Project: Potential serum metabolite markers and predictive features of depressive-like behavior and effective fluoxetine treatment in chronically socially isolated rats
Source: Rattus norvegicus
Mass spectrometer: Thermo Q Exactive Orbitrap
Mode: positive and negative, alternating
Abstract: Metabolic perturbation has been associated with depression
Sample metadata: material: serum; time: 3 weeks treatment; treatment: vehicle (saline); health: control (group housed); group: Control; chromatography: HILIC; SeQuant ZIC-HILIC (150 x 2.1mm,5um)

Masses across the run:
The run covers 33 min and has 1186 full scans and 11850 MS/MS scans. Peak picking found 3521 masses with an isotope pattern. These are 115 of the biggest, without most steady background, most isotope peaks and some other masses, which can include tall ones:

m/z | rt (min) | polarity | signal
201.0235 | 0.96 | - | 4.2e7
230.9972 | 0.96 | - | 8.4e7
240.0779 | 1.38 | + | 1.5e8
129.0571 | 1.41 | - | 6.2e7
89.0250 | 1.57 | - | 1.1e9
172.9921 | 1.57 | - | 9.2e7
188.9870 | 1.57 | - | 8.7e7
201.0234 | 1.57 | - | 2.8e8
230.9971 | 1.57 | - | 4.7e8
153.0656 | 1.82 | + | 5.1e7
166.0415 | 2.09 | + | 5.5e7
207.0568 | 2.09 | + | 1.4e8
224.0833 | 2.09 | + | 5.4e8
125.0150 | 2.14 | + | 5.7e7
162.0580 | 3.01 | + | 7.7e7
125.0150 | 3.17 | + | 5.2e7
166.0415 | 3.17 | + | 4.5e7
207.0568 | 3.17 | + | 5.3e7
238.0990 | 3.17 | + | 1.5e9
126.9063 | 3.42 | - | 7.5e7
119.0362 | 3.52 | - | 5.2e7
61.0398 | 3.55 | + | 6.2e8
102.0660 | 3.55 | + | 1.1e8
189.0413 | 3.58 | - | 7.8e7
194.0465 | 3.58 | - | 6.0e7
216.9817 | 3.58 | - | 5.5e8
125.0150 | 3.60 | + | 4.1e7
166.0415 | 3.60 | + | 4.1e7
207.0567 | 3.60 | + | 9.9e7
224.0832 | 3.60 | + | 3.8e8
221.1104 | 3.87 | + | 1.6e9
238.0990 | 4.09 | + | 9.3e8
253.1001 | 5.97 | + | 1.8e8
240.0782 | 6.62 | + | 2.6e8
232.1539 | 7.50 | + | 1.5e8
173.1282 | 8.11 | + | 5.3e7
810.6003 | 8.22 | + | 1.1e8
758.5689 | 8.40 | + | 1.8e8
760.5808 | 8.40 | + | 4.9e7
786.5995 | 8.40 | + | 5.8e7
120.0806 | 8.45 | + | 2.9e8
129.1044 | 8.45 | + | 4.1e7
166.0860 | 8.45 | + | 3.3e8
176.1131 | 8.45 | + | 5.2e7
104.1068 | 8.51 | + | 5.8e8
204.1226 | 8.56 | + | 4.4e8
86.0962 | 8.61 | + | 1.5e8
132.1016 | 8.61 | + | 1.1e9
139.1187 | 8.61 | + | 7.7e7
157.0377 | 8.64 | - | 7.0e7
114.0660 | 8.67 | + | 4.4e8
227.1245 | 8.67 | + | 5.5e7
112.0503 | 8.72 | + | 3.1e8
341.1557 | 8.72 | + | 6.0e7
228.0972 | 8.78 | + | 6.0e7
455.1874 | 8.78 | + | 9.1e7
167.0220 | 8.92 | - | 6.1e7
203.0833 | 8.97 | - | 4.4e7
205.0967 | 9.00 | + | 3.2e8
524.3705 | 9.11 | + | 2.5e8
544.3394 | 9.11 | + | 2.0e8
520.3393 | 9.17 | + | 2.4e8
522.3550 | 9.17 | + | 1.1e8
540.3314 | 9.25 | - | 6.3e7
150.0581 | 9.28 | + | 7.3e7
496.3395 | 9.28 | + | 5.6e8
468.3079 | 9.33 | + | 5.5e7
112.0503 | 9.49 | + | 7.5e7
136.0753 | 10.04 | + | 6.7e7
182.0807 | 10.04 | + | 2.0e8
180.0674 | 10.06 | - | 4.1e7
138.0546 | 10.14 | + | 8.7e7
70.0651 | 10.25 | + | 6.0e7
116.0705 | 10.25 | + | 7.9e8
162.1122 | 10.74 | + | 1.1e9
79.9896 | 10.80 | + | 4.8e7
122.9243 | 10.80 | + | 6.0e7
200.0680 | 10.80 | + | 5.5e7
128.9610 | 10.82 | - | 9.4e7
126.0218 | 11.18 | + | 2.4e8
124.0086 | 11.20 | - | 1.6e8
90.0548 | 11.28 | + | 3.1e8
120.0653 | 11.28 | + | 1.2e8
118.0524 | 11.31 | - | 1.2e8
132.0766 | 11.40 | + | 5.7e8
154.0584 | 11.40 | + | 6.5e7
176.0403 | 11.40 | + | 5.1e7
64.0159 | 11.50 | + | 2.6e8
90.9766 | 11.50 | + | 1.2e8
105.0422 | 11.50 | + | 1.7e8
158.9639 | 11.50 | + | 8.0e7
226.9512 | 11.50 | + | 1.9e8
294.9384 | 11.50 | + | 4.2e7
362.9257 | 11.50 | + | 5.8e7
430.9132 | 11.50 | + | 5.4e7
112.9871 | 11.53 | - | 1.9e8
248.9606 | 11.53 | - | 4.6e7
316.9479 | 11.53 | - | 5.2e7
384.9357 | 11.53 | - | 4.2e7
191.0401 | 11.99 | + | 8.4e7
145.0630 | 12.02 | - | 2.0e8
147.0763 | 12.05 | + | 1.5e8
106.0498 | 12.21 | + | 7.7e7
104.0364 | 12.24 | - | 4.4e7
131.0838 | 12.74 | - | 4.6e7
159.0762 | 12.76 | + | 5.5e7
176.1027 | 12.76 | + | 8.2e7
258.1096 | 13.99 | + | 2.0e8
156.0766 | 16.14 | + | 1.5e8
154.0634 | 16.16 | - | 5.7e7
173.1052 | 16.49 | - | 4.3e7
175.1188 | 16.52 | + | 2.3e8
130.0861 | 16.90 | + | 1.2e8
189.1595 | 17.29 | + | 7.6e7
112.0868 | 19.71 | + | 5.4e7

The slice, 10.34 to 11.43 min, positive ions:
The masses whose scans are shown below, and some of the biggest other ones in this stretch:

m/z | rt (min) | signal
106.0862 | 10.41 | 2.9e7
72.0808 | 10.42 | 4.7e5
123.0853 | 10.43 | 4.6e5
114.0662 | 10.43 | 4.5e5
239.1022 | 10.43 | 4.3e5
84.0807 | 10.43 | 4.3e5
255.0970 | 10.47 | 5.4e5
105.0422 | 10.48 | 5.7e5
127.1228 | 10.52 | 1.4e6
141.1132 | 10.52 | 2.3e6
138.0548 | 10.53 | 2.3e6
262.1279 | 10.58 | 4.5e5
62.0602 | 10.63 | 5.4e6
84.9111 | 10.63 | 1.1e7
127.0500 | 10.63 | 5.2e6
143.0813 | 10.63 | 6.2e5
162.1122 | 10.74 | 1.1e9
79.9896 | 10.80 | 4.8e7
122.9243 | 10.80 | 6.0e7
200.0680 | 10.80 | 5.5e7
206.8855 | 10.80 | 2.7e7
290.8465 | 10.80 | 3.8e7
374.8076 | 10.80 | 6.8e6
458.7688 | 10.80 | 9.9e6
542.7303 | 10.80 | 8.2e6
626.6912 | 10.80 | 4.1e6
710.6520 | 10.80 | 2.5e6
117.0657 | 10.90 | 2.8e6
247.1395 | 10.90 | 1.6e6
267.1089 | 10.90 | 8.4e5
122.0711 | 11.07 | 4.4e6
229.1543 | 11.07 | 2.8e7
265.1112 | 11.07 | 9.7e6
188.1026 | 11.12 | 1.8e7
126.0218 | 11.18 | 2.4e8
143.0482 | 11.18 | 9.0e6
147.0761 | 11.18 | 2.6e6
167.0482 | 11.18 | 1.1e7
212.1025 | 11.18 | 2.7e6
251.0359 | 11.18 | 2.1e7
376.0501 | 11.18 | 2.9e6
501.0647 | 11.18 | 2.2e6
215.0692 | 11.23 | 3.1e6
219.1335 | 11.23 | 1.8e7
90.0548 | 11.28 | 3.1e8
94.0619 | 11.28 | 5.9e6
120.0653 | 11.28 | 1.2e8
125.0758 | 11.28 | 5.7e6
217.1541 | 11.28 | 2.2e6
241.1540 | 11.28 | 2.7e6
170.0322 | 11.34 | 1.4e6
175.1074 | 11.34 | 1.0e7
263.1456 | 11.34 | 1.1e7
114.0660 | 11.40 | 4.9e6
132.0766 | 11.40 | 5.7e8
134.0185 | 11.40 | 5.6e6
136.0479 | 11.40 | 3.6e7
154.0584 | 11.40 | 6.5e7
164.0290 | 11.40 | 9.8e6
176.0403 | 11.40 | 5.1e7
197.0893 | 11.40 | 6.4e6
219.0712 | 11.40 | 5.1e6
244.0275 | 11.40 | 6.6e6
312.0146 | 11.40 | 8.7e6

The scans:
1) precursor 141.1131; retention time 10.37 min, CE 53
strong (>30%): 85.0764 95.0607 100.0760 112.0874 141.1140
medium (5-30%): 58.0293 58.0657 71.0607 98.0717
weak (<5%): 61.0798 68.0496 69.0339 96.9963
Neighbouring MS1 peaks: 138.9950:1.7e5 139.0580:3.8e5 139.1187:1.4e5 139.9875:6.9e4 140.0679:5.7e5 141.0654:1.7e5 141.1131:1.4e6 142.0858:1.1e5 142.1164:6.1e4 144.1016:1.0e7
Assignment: Ion formula C6H13N4+; adduct and structure open. Confidence 0.99. Class: Diazinanes.
Fragment ions: 141.1140 precursor; 112.0874 C5H10N3+ (loss of CH3N); 98.0717 C4H8N3+ (loss of C2H5N); 95.0607 C5H7N2+ (loss of CH6N2); 85.0764 C4H9N2+ (loss of C2H4N2); 71.0607 C3H7N2+ (loss of C3H6N2); 58.0657 C3H8N+ (loss of C3H5N3)

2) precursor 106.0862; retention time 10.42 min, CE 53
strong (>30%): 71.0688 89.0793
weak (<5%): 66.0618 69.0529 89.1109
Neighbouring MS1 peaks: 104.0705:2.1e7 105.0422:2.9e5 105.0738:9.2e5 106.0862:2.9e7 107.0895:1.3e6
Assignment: Tentative composition C4H12NO2+. Much of the strong signal is not assigned to this ion.

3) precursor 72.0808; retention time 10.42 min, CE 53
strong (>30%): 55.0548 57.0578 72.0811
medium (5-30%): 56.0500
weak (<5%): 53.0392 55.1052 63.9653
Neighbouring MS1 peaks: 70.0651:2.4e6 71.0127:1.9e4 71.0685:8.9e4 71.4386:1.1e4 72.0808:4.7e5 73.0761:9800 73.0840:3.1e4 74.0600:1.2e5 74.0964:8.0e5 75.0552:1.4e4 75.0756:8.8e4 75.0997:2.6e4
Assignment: Ion C4H10N+, likely [M+H]+ of C4H9N; structure open. Confidence 0.91.
Fragment ions: 72.0811 precursor; 56.0500 C3H6N+ (loss of CH4); 55.0548 C4H7+ (loss of NH3)
Candidates, with the chance of each: Pyrrolidine, C1CCNC1 as [M+H]+ (12%); 1-amino-2-methylpropan-2-ol, CC(C)(O)CN as [M+H-H2O]+ (5%); none of these (83%)

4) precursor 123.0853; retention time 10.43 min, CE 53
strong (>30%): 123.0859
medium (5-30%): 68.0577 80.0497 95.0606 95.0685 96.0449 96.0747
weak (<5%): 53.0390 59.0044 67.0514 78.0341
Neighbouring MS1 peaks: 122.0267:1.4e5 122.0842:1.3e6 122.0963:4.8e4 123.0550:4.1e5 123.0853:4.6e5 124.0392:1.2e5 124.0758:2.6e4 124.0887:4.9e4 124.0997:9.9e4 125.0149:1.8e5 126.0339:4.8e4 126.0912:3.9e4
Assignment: Neutral losses: HCN to 96.0747. The spectrum may be mixed.

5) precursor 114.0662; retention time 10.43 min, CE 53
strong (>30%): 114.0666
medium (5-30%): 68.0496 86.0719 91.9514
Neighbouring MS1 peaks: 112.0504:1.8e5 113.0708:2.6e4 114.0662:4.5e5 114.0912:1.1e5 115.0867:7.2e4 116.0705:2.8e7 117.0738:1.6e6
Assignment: Ion formula C4H8N3O+; adduct and structure open.

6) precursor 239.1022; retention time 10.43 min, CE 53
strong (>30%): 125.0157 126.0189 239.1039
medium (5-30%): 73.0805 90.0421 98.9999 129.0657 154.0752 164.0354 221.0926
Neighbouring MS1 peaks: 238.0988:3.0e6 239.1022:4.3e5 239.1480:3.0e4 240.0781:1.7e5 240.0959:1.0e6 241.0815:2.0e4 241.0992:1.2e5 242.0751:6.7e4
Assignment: Ion formula C13H17ClNO+; adduct and structure open. The selected precursor is its M+1 isotope peak.

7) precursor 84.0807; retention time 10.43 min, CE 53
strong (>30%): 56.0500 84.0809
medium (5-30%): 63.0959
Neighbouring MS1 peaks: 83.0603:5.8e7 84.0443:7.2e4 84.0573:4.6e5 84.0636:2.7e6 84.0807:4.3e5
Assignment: Ion formula C5H10N+; adduct and structure open. This scan alone may not settle the call. Confidence 0.98. The spectrum may be mixed.
Fragment ions: 84.0809 precursor; 56.0500 C3H6N+ (loss of C2H4)

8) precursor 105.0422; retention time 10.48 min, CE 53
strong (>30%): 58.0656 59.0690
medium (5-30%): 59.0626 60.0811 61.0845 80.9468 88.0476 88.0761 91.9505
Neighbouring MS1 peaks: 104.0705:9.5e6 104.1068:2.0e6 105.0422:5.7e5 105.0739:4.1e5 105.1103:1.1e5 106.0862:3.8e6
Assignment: Ion formula C4H6N2Na+; adduct and structure open. Another ion of the same compound would help confirm this. Much of the strong signal is not assigned to this ion. The spectrum may be mixed.

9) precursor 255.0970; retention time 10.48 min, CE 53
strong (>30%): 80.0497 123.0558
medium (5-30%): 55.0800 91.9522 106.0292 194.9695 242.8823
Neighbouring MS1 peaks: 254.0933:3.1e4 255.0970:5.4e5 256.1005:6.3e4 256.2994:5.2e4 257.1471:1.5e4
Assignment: [M]+ of C11H15N2O5, probably Nicotinamide riboside, NC(=O)c1ccc[n+](C2OC(CO)C(O)C2O)c1. Confidence 0.87.
Fragment ions: 123.0558 C6H7N2O+; 106.0292 C6H4NO+; 80.0497 C5H6N+
Candidates for C11H15N2O5 [M]+, with the chance of each: Nicotinamide riboside, NC(=O)c1ccc[n+](C2OC(CO)C(O)C2O)c1 (87%); NC(=O)c1ccc[n+](C2(CO)OCC(O)C2O)c1 (3%); none of these (10%)

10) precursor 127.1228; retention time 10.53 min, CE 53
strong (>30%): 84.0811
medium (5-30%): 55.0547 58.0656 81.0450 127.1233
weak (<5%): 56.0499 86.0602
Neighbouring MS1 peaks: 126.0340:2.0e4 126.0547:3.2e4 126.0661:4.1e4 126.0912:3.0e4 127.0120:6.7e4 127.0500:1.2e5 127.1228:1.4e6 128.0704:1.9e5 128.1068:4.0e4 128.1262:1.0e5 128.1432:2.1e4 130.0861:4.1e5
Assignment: Ion C7H15N2+, likely [M+H]+ of C7H14N2; structure open. Confidence 0.72.
Fragment ions: 127.1233 precursor; 84.0811 C5H10N+ (loss of C2H5N); 58.0656 C3H8N+ (loss of C4H7N); 55.0547 C4H7+ (loss of C3H8N2)

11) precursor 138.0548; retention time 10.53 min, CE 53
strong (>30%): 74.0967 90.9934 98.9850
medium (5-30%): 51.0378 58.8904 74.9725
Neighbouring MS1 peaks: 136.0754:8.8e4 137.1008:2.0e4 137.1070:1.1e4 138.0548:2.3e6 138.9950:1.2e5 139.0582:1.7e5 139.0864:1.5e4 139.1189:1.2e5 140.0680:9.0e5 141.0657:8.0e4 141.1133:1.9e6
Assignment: Tentative composition C7H8NO2+. Much of the strong signal is not assigned to this ion.

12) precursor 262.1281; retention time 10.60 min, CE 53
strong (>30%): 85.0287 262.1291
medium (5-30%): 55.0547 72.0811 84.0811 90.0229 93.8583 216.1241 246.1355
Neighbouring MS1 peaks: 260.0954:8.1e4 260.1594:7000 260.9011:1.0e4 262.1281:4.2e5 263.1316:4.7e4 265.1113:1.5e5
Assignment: Ion C11H20NO6+, likely [M+H]+ of C11H19NO6; structure open. Confidence 0.91.
Fragment ions: 262.1291 precursor; 216.1241 C10H18NO4+ (loss of CH2O2); 85.0287 C4H5O2+; 84.0811 C5H10N+; 72.0811 C4H10N+; 55.0547 C4H7+

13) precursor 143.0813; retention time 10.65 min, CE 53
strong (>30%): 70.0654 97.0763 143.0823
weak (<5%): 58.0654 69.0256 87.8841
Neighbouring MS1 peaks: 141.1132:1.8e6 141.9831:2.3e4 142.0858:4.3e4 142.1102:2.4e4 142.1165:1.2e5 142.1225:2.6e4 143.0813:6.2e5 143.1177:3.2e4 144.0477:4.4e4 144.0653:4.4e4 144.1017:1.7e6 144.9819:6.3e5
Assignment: Ion C6H11N2O2+, likely [M+H]+ of C6H10N2O2; structure open. Confidence 0.84.
Fragment ions: 143.0823 precursor; 97.0763 C5H9N2+ (loss of CH2O2); 70.0654 C4H8N+ (loss of C2H3NO2); 58.0654 C3H8N+ (loss of C3H3NO2)
Candidates for C6H10N2O2 [M+H]+, with the chance of each: N=CN1CCCC1C(=O)O (in silico) (14%); 4,5,6,7-tetrahydro-1H-1,3-diazepine-7-carboxylic acid, O=C(O)C1CCCN=CN1 (4%); 1-methyl-5,6-dihydro-4H-pyrimidine-4-carboxylic acid, CN1C=NC(C(=O)O)CC1 (3%); none of these (79%)

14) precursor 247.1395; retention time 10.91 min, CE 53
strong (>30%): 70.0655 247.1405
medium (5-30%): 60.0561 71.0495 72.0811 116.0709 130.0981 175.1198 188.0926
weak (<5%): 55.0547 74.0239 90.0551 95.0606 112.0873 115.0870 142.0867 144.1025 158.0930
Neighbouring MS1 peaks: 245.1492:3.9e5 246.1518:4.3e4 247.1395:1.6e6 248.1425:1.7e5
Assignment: Ion C9H19N4O4+, likely [M+H]+ of C9H18N4O4; structure open. Confidence 0.90. Class: Carboxylic acids and derivatives.
Fragment ions: 247.1405 precursor; 188.0926 C8H14NO4+ (loss of CH5N3); 175.1198 C6H15N4O2+ (loss of C3H4O2); 130.0981 C5H12N3O+; 116.0709 C5H10NO2+; 115.0870 C5H11N2O+; 74.0239 C2H4NO2+; 72.0811 C4H10N+; 71.0495 C4H7O+; 70.0655 C4H8N+
Candidates for C9H18N4O4 [M+H]+, with the chance of each: CC(O)C(=O)NC(CCCNC(=N)N)C(=O)O (in silico) (19%); Octopine, CC(NC(CCCNC(=N)N)C(=O)O)C(=O)O (4%); none of these (77%)

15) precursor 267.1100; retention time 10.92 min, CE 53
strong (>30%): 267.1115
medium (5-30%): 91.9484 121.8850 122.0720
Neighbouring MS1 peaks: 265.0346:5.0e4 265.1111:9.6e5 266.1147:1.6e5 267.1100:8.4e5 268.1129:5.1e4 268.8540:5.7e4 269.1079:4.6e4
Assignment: Ion formula C11H20KN2O3+; adduct and structure open. Another ion of the same compound would help confirm this.

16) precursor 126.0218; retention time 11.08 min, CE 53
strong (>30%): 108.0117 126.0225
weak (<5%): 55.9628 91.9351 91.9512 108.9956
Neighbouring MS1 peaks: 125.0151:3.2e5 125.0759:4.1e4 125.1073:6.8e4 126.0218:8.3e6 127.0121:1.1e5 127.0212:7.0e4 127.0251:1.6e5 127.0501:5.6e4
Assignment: Ion formula C2H8NO3S+; adduct and structure open. Possibly formed in the source. Confidence 1.00.
Fragment ions: 126.0225 precursor; 108.9956 C2H5O3S+ (loss of NH3); 108.0117 C2H6NO2S+ (loss of H2O)

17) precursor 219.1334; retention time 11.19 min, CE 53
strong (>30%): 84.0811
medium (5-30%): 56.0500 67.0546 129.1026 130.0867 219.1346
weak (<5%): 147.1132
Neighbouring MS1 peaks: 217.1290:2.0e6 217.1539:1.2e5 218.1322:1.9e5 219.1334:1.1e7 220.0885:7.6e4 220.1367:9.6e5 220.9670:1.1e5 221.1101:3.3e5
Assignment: Ion C9H19N2O4+, likely [M+H]+ of C9H18N2O4; structure open. Confidence 0.99.
Fragment ions: 219.1346 precursor; 130.0867 C6H12NO2+ (loss of C3H7NO2); 129.1026 C6H13N2O+ (loss of C3H6O3); 84.0811 C5H10N+; 67.0546 C5H7+; 56.0500 C3H6N+

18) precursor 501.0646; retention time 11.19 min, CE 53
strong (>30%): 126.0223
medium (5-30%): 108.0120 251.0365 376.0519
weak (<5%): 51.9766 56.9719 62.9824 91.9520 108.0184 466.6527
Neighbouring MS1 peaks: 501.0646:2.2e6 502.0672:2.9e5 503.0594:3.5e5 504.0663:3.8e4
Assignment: Ranked ion formulas (unconfirmed): C15H21N2O15S+ 0.08.

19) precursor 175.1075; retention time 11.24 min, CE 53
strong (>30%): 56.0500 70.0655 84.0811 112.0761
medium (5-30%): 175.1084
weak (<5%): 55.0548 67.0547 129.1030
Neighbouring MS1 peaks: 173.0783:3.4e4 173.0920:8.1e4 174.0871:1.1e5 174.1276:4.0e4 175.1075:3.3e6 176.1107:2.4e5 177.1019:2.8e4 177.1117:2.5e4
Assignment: Ion formula C7H15N2O3+; adduct and structure open. Confidence 0.99.
Fragment ions: 175.1084 precursor; 112.0761 C6H10NO+ (loss of CH5NO2); 84.0811 C5H10N+ (loss of C2H5NO3); 70.0655 C4H8N+; 67.0547 C5H7+; 56.0500 C3H6N+; 55.0548 C4H7+
Candidates for C7H14N2O3 [M+H]+, with the chance of each: N-epsilon-Formyl-L-lysine, NC(CCCCNC=O)C(=O)O (27%); none of these (73%)

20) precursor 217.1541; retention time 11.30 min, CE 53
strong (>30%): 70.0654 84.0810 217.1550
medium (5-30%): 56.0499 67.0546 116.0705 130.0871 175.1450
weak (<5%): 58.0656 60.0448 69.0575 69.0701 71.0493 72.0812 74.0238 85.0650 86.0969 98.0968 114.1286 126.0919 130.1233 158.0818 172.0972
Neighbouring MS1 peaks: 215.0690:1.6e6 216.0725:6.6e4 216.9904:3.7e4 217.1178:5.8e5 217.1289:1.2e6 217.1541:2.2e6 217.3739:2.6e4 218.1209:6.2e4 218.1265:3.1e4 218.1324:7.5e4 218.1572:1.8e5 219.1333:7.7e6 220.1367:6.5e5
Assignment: [M+H]+ of C10H20N2O3; best candidate, uncertain: N2-acetyl,N6,N6-dimethyllysine, CC(=O)NC(CCCCN(C)C)C(=O)O. Confidence 0.65.
Fragment ions: 217.1550 precursor; 175.1450 C8H19N2O2+ (loss of C2H2O); 158.0818 C7H12NO3+ (loss of C3H9N); 130.1233 C7H16NO+ (loss of C3H5NO2); 130.0871 C6H12NO2+ (loss of C4H9NO); 116.0705 C5H10NO2+; 86.0969 C5H12N+; 85.0650 C5H9O+; 84.0810 C5H10N+; 70.0654 C4H8N+; 67.0546 C5H7+; 56.0499 C3H6N+
Candidates for C10H20N2O3 [M+H]+, with the chance of each: N2-acetyl,N6,N6-dimethyllysine, CC(=O)NC(CCCCN(C)C)C(=O)O (65%); none of these (35%)

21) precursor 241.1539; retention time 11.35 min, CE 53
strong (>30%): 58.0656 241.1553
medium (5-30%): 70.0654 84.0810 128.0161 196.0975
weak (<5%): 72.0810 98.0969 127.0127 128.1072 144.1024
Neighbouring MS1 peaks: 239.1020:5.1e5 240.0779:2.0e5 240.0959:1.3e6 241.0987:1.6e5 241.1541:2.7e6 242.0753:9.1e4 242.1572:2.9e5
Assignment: Ion formula C12H21N2O3+; adduct and structure open. Confidence 1.00.
Fragment ions: 241.1553 precursor; 196.0975 C10H14NO3+ (loss of C2H7N); 128.1072 C7H14NO+; 84.0810 C5H10N+; 70.0654 C4H8N+; 58.0656 C3H8N+

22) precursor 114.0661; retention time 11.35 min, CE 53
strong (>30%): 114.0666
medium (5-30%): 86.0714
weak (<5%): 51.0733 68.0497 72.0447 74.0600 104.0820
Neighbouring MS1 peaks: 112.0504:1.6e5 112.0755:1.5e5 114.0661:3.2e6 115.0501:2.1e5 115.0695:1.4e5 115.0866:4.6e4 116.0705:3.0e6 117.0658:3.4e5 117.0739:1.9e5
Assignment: Ion formula C4H8N3O+; adduct and structure open. Confidence 1.00.
Fragment ions: 114.0666 precursor; 86.0714 C3H8N3+ (loss of CO); 74.0600 C3H8NO+ (loss of CN2); 72.0447 C3H6NO+ (loss of CH2N2)
Candidates, with the chance of each: Creatinine, Cn1cc(O)nc1N as [M+H]+ (14%); Creatine, CN(CC(=O)O)C(=N)N as [M+H-H2O]+ (12%); none of these (74%)

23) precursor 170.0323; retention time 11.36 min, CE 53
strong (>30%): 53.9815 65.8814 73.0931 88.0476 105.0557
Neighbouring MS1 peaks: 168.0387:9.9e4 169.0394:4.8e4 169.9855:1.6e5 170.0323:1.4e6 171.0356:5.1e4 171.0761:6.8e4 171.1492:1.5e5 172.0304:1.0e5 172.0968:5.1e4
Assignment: Tentative composition C4H9KN3O2+. Another ion of the same compound would help confirm this. Much of the strong signal is not assigned to this ion.

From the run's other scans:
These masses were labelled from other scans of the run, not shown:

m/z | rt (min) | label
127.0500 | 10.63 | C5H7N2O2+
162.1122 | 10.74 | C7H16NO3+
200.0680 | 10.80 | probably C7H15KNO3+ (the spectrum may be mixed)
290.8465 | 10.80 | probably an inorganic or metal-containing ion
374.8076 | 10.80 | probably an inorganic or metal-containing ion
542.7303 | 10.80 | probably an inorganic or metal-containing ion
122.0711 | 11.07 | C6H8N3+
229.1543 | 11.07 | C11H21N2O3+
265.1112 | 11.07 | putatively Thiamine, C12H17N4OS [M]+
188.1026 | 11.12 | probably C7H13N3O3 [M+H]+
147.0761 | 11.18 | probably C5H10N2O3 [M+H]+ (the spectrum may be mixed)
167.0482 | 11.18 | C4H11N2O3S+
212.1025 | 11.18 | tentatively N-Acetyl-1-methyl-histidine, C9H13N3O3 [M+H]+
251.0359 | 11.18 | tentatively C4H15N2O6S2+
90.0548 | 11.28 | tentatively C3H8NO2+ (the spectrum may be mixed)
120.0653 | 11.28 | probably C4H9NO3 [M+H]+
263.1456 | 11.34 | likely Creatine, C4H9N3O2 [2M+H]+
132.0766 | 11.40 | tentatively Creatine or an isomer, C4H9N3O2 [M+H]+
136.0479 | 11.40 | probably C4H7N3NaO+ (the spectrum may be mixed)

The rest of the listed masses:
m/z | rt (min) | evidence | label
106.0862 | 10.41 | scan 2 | tentatively C4H12NO2+ (the spectrum may be mixed)
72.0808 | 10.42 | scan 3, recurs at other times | probably C4H9N [M+H]+ (perhaps background, or a peak's tail)
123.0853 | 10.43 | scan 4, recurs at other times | unassigned (perhaps background, or a peak's tail)
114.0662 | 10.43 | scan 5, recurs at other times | probably C4H8N3O+ (perhaps background, or a peak's tail)
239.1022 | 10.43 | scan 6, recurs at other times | perhaps an isotope peak of C13H17ClNO+ (perhaps background, or a peak's tail)
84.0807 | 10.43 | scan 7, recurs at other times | probably C5H10N+ (the spectrum may be mixed) (perhaps background, or a peak's tail)
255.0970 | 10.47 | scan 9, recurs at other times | likely Nicotinamide riboside, C11H15N2O5 [M]+ (perhaps background, or a peak's tail)
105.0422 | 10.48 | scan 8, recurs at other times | probably C4H6N2Na+ (the spectrum may be mixed) (perhaps background, or a peak's tail)
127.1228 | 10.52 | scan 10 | probably C7H14N2 [M+H]+
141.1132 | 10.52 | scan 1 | C6H13N4+
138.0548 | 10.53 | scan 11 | tentatively C7H8NO2+ (the spectrum may be mixed)
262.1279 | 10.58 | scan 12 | probably C11H19NO6 [M+H]+
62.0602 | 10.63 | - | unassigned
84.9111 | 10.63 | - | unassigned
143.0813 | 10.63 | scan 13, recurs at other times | probably C6H10N2O2 [M+H]+ (perhaps background, or a peak's tail)
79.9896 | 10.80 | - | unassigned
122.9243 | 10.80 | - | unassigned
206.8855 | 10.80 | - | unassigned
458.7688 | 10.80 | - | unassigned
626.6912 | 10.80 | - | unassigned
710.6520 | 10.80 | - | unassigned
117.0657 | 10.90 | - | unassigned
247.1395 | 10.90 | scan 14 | probably C9H18N4O4 [M+H]+
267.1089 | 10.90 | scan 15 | probably C11H20KN2O3+
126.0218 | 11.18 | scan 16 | C2H8NO3S+
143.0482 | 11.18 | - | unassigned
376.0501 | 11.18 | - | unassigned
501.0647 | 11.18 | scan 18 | unassigned
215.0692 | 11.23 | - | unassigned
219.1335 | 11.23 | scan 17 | probably C9H18N2O4 [M+H]+
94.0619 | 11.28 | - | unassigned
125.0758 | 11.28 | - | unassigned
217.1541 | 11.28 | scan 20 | tentatively N2-acetyl,N6,N6-dimethyllysine, C10H20N2O3 [M+H]+
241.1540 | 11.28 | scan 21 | C12H21N2O3+
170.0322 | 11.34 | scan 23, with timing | probably [M+K]+ of the molecule that gives 263.1456 (likely Creatine)
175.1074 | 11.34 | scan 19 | C7H15N2O3+, which with 197.0893 and 219.0712 fits [M+H]+ of C7H14N2O3
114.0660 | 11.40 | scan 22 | C4H8N3O+
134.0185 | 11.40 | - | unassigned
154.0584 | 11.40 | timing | probably [M+Na]+ of the molecule that gives 132.0766 (tentatively Creatine or an isomer)
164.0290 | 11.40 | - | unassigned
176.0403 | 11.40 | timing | probably [M+2Na-H]+ of the molecule that gives 132.0766 (tentatively Creatine or an isomer)
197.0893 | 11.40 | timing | probably [M+Na]+ of the molecule that gives 175.1074 (C7H14N2O3)
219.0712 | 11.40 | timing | probably [M+2Na-H]+ of the molecule that gives 175.1074 (C7H14N2O3)
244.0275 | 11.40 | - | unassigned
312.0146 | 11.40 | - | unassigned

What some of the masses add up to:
- At 11.34 min, 2 masses probably come from one molecule, likely Creatine (C4H9N3O2): 263.1456 [2M+H]+ and 170.0322 [M+K]+.
- At 11.34 min, 3 masses probably come from one molecule, C7H14N2O3: 175.1074 [M+H]+, 197.0893 [M+Na]+ and 219.0712 [M+2Na-H]+.
- At 11.40 min, 3 masses probably come from one molecule, tentatively Creatine or an isomer (C4H9N3O2): 132.0766 [M+H]+, 154.0584 [M+Na]+ and 176.0403 [M+2Na-H]+.